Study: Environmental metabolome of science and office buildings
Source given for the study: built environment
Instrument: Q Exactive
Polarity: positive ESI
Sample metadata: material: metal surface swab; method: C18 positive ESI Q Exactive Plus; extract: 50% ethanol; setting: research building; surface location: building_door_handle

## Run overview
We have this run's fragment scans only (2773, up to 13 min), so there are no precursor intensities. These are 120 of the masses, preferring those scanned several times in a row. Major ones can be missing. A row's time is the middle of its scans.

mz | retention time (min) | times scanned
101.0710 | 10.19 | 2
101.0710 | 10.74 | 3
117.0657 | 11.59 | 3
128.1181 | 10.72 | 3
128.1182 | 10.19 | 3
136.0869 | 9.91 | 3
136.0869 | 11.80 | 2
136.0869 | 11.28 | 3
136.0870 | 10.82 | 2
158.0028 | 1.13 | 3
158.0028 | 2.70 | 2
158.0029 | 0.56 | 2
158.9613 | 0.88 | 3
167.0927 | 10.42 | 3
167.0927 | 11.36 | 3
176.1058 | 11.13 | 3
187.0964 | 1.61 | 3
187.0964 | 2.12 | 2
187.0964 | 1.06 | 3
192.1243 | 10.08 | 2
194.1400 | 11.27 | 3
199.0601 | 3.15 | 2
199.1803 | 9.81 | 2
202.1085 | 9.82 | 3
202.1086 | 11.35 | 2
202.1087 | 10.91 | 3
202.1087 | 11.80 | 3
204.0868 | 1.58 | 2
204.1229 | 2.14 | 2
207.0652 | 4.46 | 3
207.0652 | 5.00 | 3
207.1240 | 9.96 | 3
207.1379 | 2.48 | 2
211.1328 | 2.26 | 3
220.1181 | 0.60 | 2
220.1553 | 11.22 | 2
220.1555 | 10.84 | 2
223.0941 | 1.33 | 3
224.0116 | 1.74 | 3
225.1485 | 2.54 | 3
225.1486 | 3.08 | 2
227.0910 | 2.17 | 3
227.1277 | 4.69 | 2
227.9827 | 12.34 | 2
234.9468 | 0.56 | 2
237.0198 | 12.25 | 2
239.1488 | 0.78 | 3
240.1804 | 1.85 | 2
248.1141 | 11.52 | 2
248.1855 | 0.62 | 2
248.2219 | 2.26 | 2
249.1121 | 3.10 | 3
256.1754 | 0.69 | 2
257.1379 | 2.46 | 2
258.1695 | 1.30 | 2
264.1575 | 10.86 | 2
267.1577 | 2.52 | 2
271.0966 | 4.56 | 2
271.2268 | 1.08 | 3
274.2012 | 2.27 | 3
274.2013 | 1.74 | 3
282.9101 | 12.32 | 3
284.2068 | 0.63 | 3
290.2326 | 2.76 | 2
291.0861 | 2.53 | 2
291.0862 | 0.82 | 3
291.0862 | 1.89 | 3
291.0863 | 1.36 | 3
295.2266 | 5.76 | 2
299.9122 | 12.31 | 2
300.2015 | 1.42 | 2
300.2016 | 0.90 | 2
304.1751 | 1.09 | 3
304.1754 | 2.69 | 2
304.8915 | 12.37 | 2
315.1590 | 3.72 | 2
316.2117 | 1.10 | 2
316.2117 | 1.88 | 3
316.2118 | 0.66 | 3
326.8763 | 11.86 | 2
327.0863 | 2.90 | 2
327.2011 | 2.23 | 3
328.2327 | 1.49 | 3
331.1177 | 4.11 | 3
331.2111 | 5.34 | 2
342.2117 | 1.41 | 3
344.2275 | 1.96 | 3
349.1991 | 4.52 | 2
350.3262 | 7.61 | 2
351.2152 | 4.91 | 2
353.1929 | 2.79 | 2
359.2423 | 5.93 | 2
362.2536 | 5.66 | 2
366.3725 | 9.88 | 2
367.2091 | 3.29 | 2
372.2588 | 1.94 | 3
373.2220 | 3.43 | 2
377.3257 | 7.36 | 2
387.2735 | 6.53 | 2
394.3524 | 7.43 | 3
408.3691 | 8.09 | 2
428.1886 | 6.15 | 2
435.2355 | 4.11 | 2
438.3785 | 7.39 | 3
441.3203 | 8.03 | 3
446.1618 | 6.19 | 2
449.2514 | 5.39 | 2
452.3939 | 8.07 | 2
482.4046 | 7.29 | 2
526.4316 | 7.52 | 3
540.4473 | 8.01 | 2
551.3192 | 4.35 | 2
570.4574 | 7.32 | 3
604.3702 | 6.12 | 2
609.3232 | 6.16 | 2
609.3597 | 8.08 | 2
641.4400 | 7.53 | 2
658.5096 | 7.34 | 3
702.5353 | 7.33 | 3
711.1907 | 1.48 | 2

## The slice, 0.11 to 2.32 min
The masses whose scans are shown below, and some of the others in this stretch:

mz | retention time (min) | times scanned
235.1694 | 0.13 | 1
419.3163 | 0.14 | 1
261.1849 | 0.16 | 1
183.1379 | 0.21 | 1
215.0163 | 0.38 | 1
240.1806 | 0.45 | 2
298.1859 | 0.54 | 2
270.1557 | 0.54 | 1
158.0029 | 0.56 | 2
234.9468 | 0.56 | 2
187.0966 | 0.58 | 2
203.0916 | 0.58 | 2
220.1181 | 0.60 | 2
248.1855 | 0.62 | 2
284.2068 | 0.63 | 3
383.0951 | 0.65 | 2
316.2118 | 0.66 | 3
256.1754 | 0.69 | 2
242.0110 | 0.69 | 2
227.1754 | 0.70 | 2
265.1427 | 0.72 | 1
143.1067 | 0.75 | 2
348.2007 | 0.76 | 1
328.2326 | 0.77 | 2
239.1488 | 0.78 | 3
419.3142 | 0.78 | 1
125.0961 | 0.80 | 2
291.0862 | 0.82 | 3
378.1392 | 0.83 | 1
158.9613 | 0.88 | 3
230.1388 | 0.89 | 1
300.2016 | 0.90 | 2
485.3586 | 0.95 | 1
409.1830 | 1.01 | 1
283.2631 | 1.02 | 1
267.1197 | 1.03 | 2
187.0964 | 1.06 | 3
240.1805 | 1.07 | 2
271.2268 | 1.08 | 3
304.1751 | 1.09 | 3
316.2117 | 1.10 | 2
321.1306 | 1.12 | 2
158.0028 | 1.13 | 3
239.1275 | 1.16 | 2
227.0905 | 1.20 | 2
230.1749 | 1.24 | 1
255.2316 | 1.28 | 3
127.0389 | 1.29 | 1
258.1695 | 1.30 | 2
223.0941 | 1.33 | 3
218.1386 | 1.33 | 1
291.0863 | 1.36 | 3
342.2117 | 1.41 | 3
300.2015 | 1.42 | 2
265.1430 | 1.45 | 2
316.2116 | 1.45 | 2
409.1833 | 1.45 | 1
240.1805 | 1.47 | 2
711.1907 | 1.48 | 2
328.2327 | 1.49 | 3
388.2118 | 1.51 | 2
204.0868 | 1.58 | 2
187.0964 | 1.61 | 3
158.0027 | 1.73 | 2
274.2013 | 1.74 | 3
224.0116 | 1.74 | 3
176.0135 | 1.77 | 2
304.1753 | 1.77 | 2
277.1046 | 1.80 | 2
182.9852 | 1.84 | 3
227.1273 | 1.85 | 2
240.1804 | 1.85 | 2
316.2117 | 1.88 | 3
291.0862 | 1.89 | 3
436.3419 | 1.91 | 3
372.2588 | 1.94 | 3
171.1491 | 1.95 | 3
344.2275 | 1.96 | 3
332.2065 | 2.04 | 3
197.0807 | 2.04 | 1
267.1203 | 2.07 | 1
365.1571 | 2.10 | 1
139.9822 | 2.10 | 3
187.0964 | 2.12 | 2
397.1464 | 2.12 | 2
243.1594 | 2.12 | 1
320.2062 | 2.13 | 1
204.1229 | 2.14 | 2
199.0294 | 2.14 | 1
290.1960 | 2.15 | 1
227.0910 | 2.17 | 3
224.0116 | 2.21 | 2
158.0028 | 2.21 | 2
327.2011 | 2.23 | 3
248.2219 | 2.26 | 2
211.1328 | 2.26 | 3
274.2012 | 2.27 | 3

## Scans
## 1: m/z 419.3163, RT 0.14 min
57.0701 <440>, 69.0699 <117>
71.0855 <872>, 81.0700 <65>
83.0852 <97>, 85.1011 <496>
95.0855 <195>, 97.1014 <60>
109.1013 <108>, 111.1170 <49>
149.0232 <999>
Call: Likely formula C26H42O4 ([M+H]+, ion C26H43O4+). (p = 0.95). Likely class: Benzene and substituted derivatives.
Peak assignments: 149.0232 = C8H5O3+; 111.1170 = C8H15+; 109.1013 = C8H13+; 97.1014 = C7H13+; 95.0855 = C7H11+; 85.1011 = C6H13+; 83.0852 = C6H11+; 81.0700 = C6H9+; 71.0855 = C5H11+; 69.0699 = C5H9+; 57.0701 = C4H9+

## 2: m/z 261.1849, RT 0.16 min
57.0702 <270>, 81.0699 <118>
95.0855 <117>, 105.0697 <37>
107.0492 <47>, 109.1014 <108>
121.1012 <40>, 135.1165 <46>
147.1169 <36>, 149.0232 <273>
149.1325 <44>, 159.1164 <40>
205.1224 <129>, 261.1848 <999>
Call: Tentative composition C17H25O2+. (p = 0.87).
Peak assignments: 261.1848 = C17H25O2+ precursor; 205.1224 = C13H17O2+ (C4H8 lost); 159.1164 = C12H15+; 149.1325 = C11H17+; 147.1169 = C11H15+; 135.1165 = C10H15+; 121.1012 = C9H13+; 109.1014 = C8H13+; 107.0492 = C7H7O+; 105.0697 = C8H9+; 95.0855 = C7H11+; 81.0699 = C6H9+; 57.0702 = C4H9+

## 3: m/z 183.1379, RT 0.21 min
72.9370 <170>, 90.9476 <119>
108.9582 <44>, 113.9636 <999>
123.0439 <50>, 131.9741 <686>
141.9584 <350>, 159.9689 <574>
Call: Likely formula C11H18O2 ([M+H]+, ion C11H19O2+). Some main peaks are unassigned, so the spectrum may be mixed.

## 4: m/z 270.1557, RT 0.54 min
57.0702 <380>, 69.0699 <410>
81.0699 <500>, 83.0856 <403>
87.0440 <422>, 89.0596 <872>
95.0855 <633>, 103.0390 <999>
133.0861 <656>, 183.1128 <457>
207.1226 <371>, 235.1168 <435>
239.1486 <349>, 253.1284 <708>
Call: Tentative composition C11H20N5O3+. A better scan would help confirm this. (p = 0.80).
Peak assignments: 183.1128 = C9H15N2O2+ (C2H5N3O lost); 103.0390 = C4H7O3+; 95.0855 = C7H11+; 87.0440 = C4H7O2+; 83.0856 = C6H11+; 81.0699 = C6H9+; 69.0699 = C5H9+; 57.0702 = C4H9+

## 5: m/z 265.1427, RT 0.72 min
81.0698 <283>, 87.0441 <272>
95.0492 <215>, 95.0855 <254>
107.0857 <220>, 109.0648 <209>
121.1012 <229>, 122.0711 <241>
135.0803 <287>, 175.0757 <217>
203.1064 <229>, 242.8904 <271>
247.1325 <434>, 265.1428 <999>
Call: The ion is C15H21O4+. (p = 0.90).
Peak assignments: 265.1428 = C15H21O4+ precursor; 247.1325 = C15H19O3+ (H2O lost); 203.1064 = C13H15O2+ (C2H6O2 lost); 175.0757 = C11H11O2+ (C4H10O2 lost); 135.0803 = C9H11O+; 121.1012 = C9H13+; 109.0648 = C7H9O+; 107.0857 = C8H11+; 95.0855 = C7H11+; 95.0492 = C6H7O+; 87.0441 = C4H7O2+; 81.0698 = C6H9+

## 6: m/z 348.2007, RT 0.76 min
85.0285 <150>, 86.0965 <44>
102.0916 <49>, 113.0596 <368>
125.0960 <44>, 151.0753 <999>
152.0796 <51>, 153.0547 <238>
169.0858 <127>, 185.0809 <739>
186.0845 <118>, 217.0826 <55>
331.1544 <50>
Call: Low-mass fragments fit 151.0753 C9H11O2+, 113.0596 C6H9O2+, 85.0285 C4H5O2+. Formula candidates: C16H30NO7+ 0.22. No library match.

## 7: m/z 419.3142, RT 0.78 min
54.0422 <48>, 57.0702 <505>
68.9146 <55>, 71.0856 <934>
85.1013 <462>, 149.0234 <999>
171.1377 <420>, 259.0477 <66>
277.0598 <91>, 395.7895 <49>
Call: Likely formula C26H42O4 ([M+H]+, ion C26H43O4+). (p = 0.96). Likely class: Benzene and substituted derivatives.
Peak assignments: 171.1377 = C10H19O2+; 149.0234 = C8H5O3+; 85.1013 = C6H13+; 71.0856 = C5H11+; 57.0702 = C4H9+

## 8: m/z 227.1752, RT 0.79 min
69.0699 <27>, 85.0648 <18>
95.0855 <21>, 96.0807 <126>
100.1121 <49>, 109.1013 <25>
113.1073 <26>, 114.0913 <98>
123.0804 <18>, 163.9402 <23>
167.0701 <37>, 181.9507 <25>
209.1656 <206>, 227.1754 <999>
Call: The ion is C12H23N2O2+. (p = 0.96).
Peak assignments: 227.1754 = C12H23N2O2+ precursor; 209.1656 = C12H21N2O+ (H2O lost); 123.0804 = C8H11O+; 114.0913 = C6H12NO+; 113.1073 = C6H13N2+; 109.1013 = C8H13+; 100.1121 = C6H14N+; 96.0807 = C6H10N+; 95.0855 = C7H11+; 85.0648 = C5H9O+; 69.0699 = C5H9+

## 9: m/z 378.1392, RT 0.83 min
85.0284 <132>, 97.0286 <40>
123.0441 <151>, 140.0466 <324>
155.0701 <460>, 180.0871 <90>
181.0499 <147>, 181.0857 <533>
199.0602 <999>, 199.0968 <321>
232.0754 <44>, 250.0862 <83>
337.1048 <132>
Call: [M+NH4]+ of C15H20O10: Glucosyringic acid, COc1cc(C(=O)O)cc(OC)c1OC1OC(CO)C(O)C(O)C1O, or an isomer much like it. (p = 0.93).
Peak assignments: 199.0968 = C10H15O4+; 199.0602 = C9H11O5+; 181.0857 = C10H13O3+; 181.0499 = C9H9O4+; 180.0871 = C6H14NO5+; 155.0701 = C8H11O3+; 140.0466 = C7H8O3+•; 123.0441 = C7H7O2+; 97.0286 = C5H5O2+; 85.0284 = C4H5O2+
Ranked candidates for C15H20O10 [M+NH4]+: Glucosyringic acid, COc1cc(C(=O)O)cc(OC)c1OC1OC(CO)C(O)C(O)C1O (35%); Benzoic acid + 1O, 2MeO, O-Hex, COc1cc(C(=O)OC2OC(CO)C(O)C(O)C2O)cc(OC)c1O (18%); something else (47%)

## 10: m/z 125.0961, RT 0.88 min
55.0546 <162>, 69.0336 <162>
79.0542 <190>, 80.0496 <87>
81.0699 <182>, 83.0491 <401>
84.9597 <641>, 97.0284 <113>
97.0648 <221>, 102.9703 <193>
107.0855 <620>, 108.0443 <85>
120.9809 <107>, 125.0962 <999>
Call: Likely formula C8H12O ([M+H]+, ion C8H13O+). (p = 0.80).
Peak assignments: 125.0962 = C8H13O+ precursor; 107.0855 = C8H11+ (H2O lost); 97.0648 = C6H9O+ (C2H4 lost); 83.0491 = C5H7O+ (C3H6 lost); 81.0699 = C6H9+ (C2H4O lost); 79.0542 = C6H7+ (C2H6O lost); 69.0336 = C4H5O+ (C4H8 lost); 55.0546 = C4H7+ (C4H6O lost)
Ranked candidates for C8H12O [M+H]+: 3-propan-2-ylidenecyclopentan-1-one, CC(C)=C1CCC(=O)C1 (5%); 3,5-Dimethyl-2-cyclohexen-1-one, CC1=CC(=O)CC(C)C1 (4%); 2,4-dimethylcyclohex-2-en-1-one, CC1=CC(C)CCC1=O (4%); 1-(5-methylcyclopenten-1-yl)ethanone, CC(=O)C1=CCCC1C (3%); 2,3-Dimethyl-2-cyclohexen-1-one, CC1=C(C)C(=O)CCC1 (3%); something else (81%)

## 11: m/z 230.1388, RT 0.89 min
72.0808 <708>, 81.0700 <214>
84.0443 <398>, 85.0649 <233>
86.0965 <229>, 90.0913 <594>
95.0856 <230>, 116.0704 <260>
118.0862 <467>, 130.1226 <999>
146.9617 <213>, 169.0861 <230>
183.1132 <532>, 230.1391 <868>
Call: The ion is C11H20NO4+. (p = 0.99).
Peak assignments: 230.1391 = C11H20NO4+ precursor; 169.0861 = C9H13O3+ (C2H7NO lost); 95.0856 = C7H11+; 85.0649 = C5H9O+; 81.0700 = C6H9+

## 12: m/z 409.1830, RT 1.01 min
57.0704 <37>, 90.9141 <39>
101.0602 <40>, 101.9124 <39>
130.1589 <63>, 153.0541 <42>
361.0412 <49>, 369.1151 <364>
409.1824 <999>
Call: Tentative composition C16H34KO9+. Another ion of the same compound would help confirm this.

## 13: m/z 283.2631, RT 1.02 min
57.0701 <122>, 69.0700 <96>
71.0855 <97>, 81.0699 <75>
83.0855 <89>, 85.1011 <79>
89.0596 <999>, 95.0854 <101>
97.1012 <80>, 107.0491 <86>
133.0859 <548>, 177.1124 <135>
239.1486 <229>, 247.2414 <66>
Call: The ion is C18H35O2+. (p = 1.00).
Peak assignments: 247.2414 = C18H31+ (2 H2O lost); 97.1012 = C7H13+; 95.0854 = C7H11+; 85.1011 = C6H13+; 83.0855 = C6H11+; 81.0699 = C6H9+; 71.0855 = C5H11+; 69.0700 = C5H9+; 57.0701 = C4H9+

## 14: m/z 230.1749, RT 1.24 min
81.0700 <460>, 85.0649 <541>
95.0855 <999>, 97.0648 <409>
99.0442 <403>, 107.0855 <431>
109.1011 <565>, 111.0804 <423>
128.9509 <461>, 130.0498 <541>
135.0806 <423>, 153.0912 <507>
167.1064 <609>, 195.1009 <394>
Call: The ion is C12H24NO3+. (p = 0.99).
Peak assignments: 167.1064 = C10H15O2+; 153.0912 = C9H13O2+; 135.0806 = C9H11O+; 111.0804 = C7H11O+; 109.1011 = C8H13+; 107.0855 = C8H11+; 99.0442 = C5H7O2+; 97.0648 = C6H9O+; 95.0855 = C7H11+; 85.0649 = C5H9O+; 81.0700 = C6H9+

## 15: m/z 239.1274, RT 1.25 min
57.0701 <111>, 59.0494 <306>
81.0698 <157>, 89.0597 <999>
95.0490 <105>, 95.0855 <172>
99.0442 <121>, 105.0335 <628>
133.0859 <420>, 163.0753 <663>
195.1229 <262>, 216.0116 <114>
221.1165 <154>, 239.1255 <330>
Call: Likely formula C13H18O4 ([M+H]+, ion C13H19O4+). (p = 0.79).
Peak assignments: 239.1255 = C13H19O4+ precursor; 221.1165 = C13H17O3+ (H2O lost); 163.0753 = C10H11O2+ (C3H8O2 lost); 133.0859 = C6H13O3+; 105.0335 = C7H5O+; 99.0442 = C5H7O2+; 95.0855 = C7H11+; 95.0490 = C6H7O+; 89.0597 = C4H9O2+; 81.0698 = C6H9+; 59.0494 = C3H7O+; 57.0701 = C4H9+

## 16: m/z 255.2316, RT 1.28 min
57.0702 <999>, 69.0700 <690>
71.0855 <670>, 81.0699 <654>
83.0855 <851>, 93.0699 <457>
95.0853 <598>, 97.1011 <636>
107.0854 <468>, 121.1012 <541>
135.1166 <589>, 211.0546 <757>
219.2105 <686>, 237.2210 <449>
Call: The ion is C16H31O2+. (p = 1.00). Likely class: Fatty Acyls.
Peak assignments: 237.2210 = C16H29O+ (H2O lost); 219.2105 = C16H27+ (2 H2O lost); 135.1166 = C10H15+; 121.1012 = C9H13+; 107.0854 = C8H11+; 97.1011 = C7H13+; 95.0853 = C7H11+; 93.0699 = C7H9+; 83.0855 = C6H11+; 81.0699 = C6H9+; 71.0855 = C5H11+; 69.0700 = C5H9+; 57.0702 = C4H9+

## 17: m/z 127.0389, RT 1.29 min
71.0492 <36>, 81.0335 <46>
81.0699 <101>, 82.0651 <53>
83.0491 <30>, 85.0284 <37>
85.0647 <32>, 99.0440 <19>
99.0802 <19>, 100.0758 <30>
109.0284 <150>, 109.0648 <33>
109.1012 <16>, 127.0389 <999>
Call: The ion is C6H7O3+. (p = 1.00).
Peak assignments: 127.0389 = C6H7O3+ precursor; 109.0284 = C6H5O2+ (H2O lost); 99.0440 = C5H7O2+ (CO lost); 85.0284 = C4H5O2+ (C2H2O lost); 83.0491 = C5H7O+ (CO2 lost); 81.0335 = C5H5O+ (CH2O2 lost); 71.0492 = C4H7O+ (C2O2 lost)

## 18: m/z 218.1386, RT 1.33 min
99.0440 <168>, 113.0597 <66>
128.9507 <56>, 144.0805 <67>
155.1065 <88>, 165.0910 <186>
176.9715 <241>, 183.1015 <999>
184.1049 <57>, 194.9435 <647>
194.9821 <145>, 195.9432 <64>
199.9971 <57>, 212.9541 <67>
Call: Likely formula C10H16O4 ([M+NH4]+, ion C10H20NO4+). (p = 0.99).
Peak assignments: 183.1015 = C10H15O3+ (H2O + NH3 lost); 165.0910 = C10H13O2+ (2 H2O + NH3 lost); 155.1065 = C9H15O2+ (CH5NO2 lost); 113.0597 = C6H9O2+; 99.0440 = C5H7O2+

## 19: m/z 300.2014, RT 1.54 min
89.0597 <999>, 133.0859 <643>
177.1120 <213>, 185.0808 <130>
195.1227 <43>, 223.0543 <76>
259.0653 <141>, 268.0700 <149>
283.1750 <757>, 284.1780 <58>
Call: Hexaethylene glycol, OCCOCCOCCOCCOCCOCCO; C12H26O7, [M+NH4]+. No standard was run. (p = 0.91). Likely class: Organooxygen compounds.
Peak assignments: 283.1750 = C12H27O7+ (NH3 lost); 195.1227 = C8H19O5+ (piece *OCCOCCOCCOCCO); 133.0859 = C6H13O3+ (piece *CCOCCOCCO); 89.0597 = C4H9O2+ (piece *CCOCCO)
Ranked candidates for C12H26O7 [M+NH4]+: Hexaethylene glycol, OCCOCCOCCOCCOCCOCCO (91%); something else (9%)

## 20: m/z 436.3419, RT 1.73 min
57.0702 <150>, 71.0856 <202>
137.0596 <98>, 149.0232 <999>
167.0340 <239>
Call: Likely formula C26H42O4 ([M+NH4]+, ion C26H46NO4+). (p = 0.90). Likely class: Benzene and substituted derivatives.
Peak assignments: 167.0340 = C8H7O4+; 149.0232 = C8H5O3+; 137.0596 = C8H9O2+; 71.0856 = C5H11+; 57.0702 = C4H9+
Ranked candidates for C26H42O4 [M+NH4]+: Dinonyl phthalate, CCCCCCCCCOC(=O)c1ccccc1C(=O)OCCCCCCCCC (11%); Octyl decyl phthalate, CCCCCCCCCCOC(=O)c1ccccc1C(=O)OCCCCCCCC (5%); 1-O-heptyl 2-O-undecyl benzene-1,2-dicarboxylate, CCCCCCCCCCCOC(=O)c1ccccc1C(=O)OCCCCCCC (4%); bis(2-ethylheptyl) benzene-1,2-dicarboxylate, CCCCCC(CC)COC(=O)c1ccccc1C(=O)OCC(CC)CCCCC (3%); something else (77%)

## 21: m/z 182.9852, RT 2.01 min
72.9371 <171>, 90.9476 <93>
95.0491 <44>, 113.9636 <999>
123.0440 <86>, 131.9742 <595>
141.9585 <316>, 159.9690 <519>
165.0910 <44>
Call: Reads as inorganic or metal-containing ion. (p = 0.80)

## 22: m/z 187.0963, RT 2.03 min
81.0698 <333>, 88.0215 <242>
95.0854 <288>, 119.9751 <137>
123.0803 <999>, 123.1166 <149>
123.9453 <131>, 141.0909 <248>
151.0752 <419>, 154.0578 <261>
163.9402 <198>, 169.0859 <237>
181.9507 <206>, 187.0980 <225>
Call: Likely formula C9H14O4 ([M+H]+, ion C9H15O4+). (p = 0.94).
Peak assignments: 187.0980 = C9H15O4+ precursor; 169.0859 = C9H13O3+ (H2O lost); 151.0752 = C9H11O2+ (2 H2O lost); 141.0909 = C8H13O2+ (CH2O2 lost); 123.0803 = C8H11O+ (CH2O2 + H2O lost); 95.0854 = C7H11+ (C2H4O4 lost); 81.0698 = C6H9+

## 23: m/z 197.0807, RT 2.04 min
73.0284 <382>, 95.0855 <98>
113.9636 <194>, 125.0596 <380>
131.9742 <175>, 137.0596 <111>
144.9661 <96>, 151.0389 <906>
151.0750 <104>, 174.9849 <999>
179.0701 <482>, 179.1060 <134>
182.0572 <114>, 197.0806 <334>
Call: Likely formula C10H12O4 ([M+H]+, ion C10H13O4+). (p = 0.99). Likely class: Organooxygen compounds.
Peak assignments: 197.0806 = C10H13O4+ precursor; 182.0572 = C9H10O4+•; 179.0701 = C10H11O3+ (H2O lost); 151.0750 = C9H11O2+ (CH2O2 lost); 151.0389 = C8H7O3+ (C2H6O lost); 137.0596 = C8H9O2+ (C2H4O2 lost); 125.0596 = C7H9O2+ (C3H4O2 lost); 95.0855 = C7H11+; 73.0284 = C3H5O2+
Ranked candidates for C10H12O4 [M+H]+: beta-Hydroxypropiovanillone, COc1cc(C(=O)CCO)ccc1O (20%); something else (80%)

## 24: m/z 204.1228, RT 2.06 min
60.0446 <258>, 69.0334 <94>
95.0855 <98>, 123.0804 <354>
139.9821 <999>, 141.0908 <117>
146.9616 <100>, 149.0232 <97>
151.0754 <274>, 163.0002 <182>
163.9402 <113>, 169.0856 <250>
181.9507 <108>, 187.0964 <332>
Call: Comes out with scan 22, and together they fit one molecule, C9H14O4, as [M+H]+ there and [M+NH4]+ here. So this ion is probably C9H18NO4+.
Peak assignments: 187.0964 = C9H15O4+ (NH3 lost); 169.0856 = C9H13O3+ (H2O + NH3 lost); 151.0754 = C9H11O2+ (2 H2O + NH3 lost); 141.0908 = C8H13O2+ (CH5NO2 lost); 123.0804 = C8H11O+; 95.0855 = C7H11+; 69.0334 = C4H5O+

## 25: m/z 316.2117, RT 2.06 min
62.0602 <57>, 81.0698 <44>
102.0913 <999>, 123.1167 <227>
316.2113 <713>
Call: Likely formula C16H29NO5 ([M+H]+, ion C16H30NO5+). (p = 0.91). Likely class: Fatty Acyls.
Peak assignments: 316.2113 = C16H30NO5+ precursor; 123.1167 = C9H15+; 102.0913 = C5H12NO+; 81.0698 = C6H9+; 62.0602 = C2H8NO+
Ranked candidates for C16H29NO5 [M+H]+: COC(=O)CCC(=O)OCCN1C(C)(C)CC(O)CC1(C)C (11%); CC1(C)CC(OC(=O)CCCC(=O)O)CC(C)(C)N1CCO (in silico) (3%); COC(=O)CCC(=O)OC1CC(C)(C)N(CCO)C(C)(C)C1 (in silico) (3%); something else (83%)

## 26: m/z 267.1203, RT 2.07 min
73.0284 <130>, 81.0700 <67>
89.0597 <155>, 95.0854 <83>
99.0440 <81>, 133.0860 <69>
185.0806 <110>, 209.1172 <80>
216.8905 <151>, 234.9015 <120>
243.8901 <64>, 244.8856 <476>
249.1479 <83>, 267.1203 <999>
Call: Likely formula C12H20O5 ([M+Na]+, ion C12H20NaO5+). A better scan would help confirm this. (p = 0.84).
Peak assignments: 267.1203 = C12H20NaO5+ precursor; 209.1172 = C12H17O3+; 185.0806 = C9H13O4+ (C3H7NaO lost); 133.0860 = C6H13O3+; 99.0440 = C5H7O2+; 95.0854 = C7H11+; 89.0597 = C4H9O2+; 81.0700 = C6H9+; 73.0284 = C3H5O2+

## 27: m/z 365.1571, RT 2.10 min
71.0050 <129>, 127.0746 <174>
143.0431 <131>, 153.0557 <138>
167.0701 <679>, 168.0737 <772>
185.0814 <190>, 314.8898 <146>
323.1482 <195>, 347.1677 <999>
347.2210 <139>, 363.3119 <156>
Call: The ion is C14H30KO8+. Another ion of the same compound would help confirm this.

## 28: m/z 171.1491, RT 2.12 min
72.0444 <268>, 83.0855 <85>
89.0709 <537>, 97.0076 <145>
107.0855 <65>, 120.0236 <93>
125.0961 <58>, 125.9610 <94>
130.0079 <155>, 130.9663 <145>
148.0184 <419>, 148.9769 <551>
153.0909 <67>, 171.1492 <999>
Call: Tentative composition C9H19N2O+. A better scan would help confirm this.

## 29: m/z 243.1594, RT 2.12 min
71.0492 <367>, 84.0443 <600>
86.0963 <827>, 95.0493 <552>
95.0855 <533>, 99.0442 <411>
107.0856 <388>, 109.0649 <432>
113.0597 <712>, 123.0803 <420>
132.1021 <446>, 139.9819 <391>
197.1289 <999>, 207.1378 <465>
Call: Neutral losses: 2 H2O to 207.1378. Low-mass fragments fit 123.0803 C8H11O+, 113.0597 C6H9O2+, 109.0649 C7H9O+, 107.0856 C8H11+, 99.0442 C5H7O2+, 95.0855 C7H11+, 95.0493 C6H7O+, 86.0963 C5H12N+, 71.0492 C4H7O+. Possible markers: 86.0963 (leucine or isoleucine immonium). No confident formula. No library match.

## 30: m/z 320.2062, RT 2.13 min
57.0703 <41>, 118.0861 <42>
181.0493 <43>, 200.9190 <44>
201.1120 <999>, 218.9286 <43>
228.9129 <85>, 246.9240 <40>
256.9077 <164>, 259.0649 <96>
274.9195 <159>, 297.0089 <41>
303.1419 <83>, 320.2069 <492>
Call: Tentative composition C15H30NO6+. A better scan would help confirm this. (p = 0.71).
Peak assignments: 320.2069 = C15H30NO6+ precursor; 201.1120 = C10H17O4+; 57.0703 = C4H9+

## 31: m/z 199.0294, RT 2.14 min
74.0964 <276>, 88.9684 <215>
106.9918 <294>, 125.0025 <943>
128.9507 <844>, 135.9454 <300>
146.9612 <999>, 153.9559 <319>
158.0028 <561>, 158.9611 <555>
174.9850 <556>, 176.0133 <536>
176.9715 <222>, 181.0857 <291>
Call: No confident formula. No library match.

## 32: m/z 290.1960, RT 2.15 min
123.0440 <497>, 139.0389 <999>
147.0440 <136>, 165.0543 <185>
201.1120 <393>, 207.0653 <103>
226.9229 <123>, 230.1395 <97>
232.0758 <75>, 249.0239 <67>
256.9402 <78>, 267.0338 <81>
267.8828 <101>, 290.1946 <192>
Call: Tentative composition C14H28NO5+. A better scan would help confirm this. (p = 0.72).
Peak assignments: 290.1946 = C14H28NO5+ precursor; 230.1395 = C11H20NO4+ (C3H8O lost); 201.1120 = C10H17O4+ (C4H11NO lost); 147.0440 = C9H7O2+; 139.0389 = C7H7O3+; 123.0440 = C7H7O2+

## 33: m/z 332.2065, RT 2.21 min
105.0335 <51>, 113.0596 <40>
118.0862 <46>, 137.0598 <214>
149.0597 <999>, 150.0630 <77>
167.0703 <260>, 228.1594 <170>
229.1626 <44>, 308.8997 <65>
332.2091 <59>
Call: Likely formula C16H26O6 ([M+NH4]+, ion C16H30NO6+). A better scan would help confirm this. (p = 0.72).
Peak assignments: 332.2091 = C16H30NO6+ precursor; 228.1594 = C12H22NO3+; 167.0703 = C9H11O3+; 149.0597 = C9H9O2+; 137.0598 = C8H9O2+; 113.0596 = C6H9O2+; 105.0335 = C7H5O+

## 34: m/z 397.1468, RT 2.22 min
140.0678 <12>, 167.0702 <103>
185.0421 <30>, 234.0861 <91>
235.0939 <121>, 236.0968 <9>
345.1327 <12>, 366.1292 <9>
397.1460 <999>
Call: [M+Na]+ of C17H26O9; a weak lead is Dihydrosyringin, COc1cc(CCCO)cc(OC)c1OC1OC(CO)C(O)C(O)C1O or something close to it. (p = 0.51).
Peak assignments: 397.1460 = C17H26NaO9+ precursor; 235.0939 = C11H16NaO4+; 234.0861 = C11H15NaO4+•; 185.0421 = C6H10NaO5+; 167.0702 = C9H11O3+
Ranked candidates for C17H26O9 [M+Na]+: Dihydrosyringin, COc1cc(CCCO)cc(OC)c1OC1OC(CO)C(O)C(O)C1O (41%); something else (59%)

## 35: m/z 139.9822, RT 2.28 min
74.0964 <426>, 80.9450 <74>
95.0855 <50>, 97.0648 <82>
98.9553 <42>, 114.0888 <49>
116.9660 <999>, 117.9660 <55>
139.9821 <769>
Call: Reads as inorganic or metal-containing ion. A better scan would help confirm this. (p = 0.78)

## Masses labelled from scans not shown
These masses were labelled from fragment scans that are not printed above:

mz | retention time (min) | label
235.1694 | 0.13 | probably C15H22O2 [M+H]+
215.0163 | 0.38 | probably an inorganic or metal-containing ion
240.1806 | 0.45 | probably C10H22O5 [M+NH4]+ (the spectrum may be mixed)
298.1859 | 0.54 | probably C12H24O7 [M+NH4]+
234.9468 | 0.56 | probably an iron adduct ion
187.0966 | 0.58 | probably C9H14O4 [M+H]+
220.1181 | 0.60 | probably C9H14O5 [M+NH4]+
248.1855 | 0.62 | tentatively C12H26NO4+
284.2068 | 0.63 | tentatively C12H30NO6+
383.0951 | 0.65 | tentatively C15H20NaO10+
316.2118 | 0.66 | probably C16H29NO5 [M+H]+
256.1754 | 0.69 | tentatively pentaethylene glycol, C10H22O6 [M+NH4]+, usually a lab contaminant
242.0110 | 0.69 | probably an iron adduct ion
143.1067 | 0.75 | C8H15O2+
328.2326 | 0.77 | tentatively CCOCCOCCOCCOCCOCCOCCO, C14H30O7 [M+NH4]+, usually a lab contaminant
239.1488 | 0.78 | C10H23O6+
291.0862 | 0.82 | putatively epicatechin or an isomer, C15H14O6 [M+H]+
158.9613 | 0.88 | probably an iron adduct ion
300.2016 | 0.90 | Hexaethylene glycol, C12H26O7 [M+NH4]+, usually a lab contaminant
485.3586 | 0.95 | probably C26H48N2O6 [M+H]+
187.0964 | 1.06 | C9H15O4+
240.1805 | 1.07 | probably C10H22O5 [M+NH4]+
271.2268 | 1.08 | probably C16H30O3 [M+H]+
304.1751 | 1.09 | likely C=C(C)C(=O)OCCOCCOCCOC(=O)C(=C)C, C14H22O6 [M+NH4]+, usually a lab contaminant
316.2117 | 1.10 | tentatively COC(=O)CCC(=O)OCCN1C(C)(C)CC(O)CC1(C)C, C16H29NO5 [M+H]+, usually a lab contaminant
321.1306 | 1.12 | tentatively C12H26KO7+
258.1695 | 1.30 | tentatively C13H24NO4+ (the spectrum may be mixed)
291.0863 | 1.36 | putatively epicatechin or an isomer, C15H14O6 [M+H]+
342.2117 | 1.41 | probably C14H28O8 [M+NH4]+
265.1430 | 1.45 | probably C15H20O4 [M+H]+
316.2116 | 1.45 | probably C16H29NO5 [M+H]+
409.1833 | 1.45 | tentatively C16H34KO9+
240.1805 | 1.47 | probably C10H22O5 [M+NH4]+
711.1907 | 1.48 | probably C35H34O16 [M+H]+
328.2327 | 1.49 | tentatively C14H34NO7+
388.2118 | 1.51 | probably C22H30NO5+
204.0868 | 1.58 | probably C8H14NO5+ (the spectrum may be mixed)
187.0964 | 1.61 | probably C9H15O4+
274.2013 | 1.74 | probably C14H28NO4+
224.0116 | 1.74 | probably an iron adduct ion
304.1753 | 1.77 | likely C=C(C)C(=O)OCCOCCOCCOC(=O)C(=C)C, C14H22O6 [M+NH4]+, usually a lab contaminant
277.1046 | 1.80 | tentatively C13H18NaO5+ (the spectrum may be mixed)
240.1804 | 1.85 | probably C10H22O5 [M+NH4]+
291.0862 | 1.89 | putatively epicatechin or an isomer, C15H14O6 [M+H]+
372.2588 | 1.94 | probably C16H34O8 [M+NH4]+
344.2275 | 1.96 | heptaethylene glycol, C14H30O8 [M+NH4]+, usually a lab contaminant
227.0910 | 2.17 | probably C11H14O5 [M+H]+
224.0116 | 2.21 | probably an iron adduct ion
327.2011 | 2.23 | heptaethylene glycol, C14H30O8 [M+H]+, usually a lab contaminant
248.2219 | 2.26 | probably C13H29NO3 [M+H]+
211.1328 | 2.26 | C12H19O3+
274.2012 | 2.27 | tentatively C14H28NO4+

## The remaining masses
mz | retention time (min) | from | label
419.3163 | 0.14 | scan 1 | probably C26H42O4 [M+H]+
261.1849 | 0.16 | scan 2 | tentatively C17H25O2+
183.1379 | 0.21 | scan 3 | probably C11H18O2 [M+H]+ (the spectrum may be mixed)
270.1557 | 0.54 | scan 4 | tentatively C11H20N5O3+
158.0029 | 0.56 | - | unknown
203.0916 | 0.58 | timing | probably [M+H]+ of the molecule that gives 220.1181 (C9H14O5)
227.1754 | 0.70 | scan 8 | C12H23N2O2+
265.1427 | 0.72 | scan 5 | C15H21O4+
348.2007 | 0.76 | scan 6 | unknown
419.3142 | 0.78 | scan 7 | probably C26H42O4 [M+H]+
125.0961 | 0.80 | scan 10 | probably C8H12O [M+H]+
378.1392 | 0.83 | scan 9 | Glucosyringic acid or an isomer, C15H20O10 [M+NH4]+
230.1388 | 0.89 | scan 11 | C11H20NO4+
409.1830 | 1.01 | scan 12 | tentatively C16H34KO9+
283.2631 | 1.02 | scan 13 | C18H35O2+
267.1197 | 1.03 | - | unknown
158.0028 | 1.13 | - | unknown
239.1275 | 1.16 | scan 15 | probably C13H18O4 [M+H]+
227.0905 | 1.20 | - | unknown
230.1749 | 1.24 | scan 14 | C12H24NO3+
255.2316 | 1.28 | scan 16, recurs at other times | C16H31O2+ (perhaps background, or a peak's tail)
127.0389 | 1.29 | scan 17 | C6H7O3+
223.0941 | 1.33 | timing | probably [M+Na]+ of the molecule that gives 218.1386 (C10H16O4)
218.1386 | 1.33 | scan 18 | probably C10H16O4 [M+NH4]+
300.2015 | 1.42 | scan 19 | Hexaethylene glycol, C12H26O7 [M+NH4]+, usually a lab contaminant
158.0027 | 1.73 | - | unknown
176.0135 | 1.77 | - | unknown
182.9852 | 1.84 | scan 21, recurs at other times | probably an inorganic or metal-containing ion (perhaps background, or a peak's tail)
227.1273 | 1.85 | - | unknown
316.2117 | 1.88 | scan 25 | probably C16H29NO5 [M+H]+
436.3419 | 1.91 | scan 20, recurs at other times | probably C26H42O4 [M+NH4]+ (perhaps background, or a peak's tail)
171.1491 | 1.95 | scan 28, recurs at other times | tentatively C9H19N2O+ (perhaps background, or a peak's tail)
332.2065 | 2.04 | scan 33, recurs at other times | probably C16H26O6 [M+NH4]+ (perhaps background, or a peak's tail)
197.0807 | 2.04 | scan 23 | probably C10H12O4 [M+H]+
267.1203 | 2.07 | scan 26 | probably C12H20O5 [M+Na]+
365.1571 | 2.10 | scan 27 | probably C14H30KO8+
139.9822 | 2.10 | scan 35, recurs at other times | probably an inorganic or metal-containing ion (perhaps background, or a peak's tail)
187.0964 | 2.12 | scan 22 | probably C9H14O4 [M+H]+
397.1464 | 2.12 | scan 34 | tentatively Dihydrosyringin or an isomer, C17H26O9 [M+Na]+
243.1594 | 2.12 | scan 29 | unknown
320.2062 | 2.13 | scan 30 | tentatively C15H30NO6+
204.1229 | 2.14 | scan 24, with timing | probably [M+NH4]+ of the molecule that gives 187.0964 (C9H14O4)
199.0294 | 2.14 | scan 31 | unknown
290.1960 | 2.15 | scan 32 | tentatively C14H28NO5+
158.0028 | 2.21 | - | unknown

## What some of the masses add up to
- At 0.60 min, 2 masses probably come from one molecule, C9H14O5: 220.1181 [M+NH4]+ and 203.0916 [M+H]+.
- At 1.33 min, 2 masses probably come from one molecule, C10H16O4: 218.1386 [M+NH4]+ and 223.0941 [M+Na]+.
- At 2.12 min, 2 masses probably come from one molecule, C9H14O4: 187.0964 [M+H]+ and 204.1229 [M+NH4]+.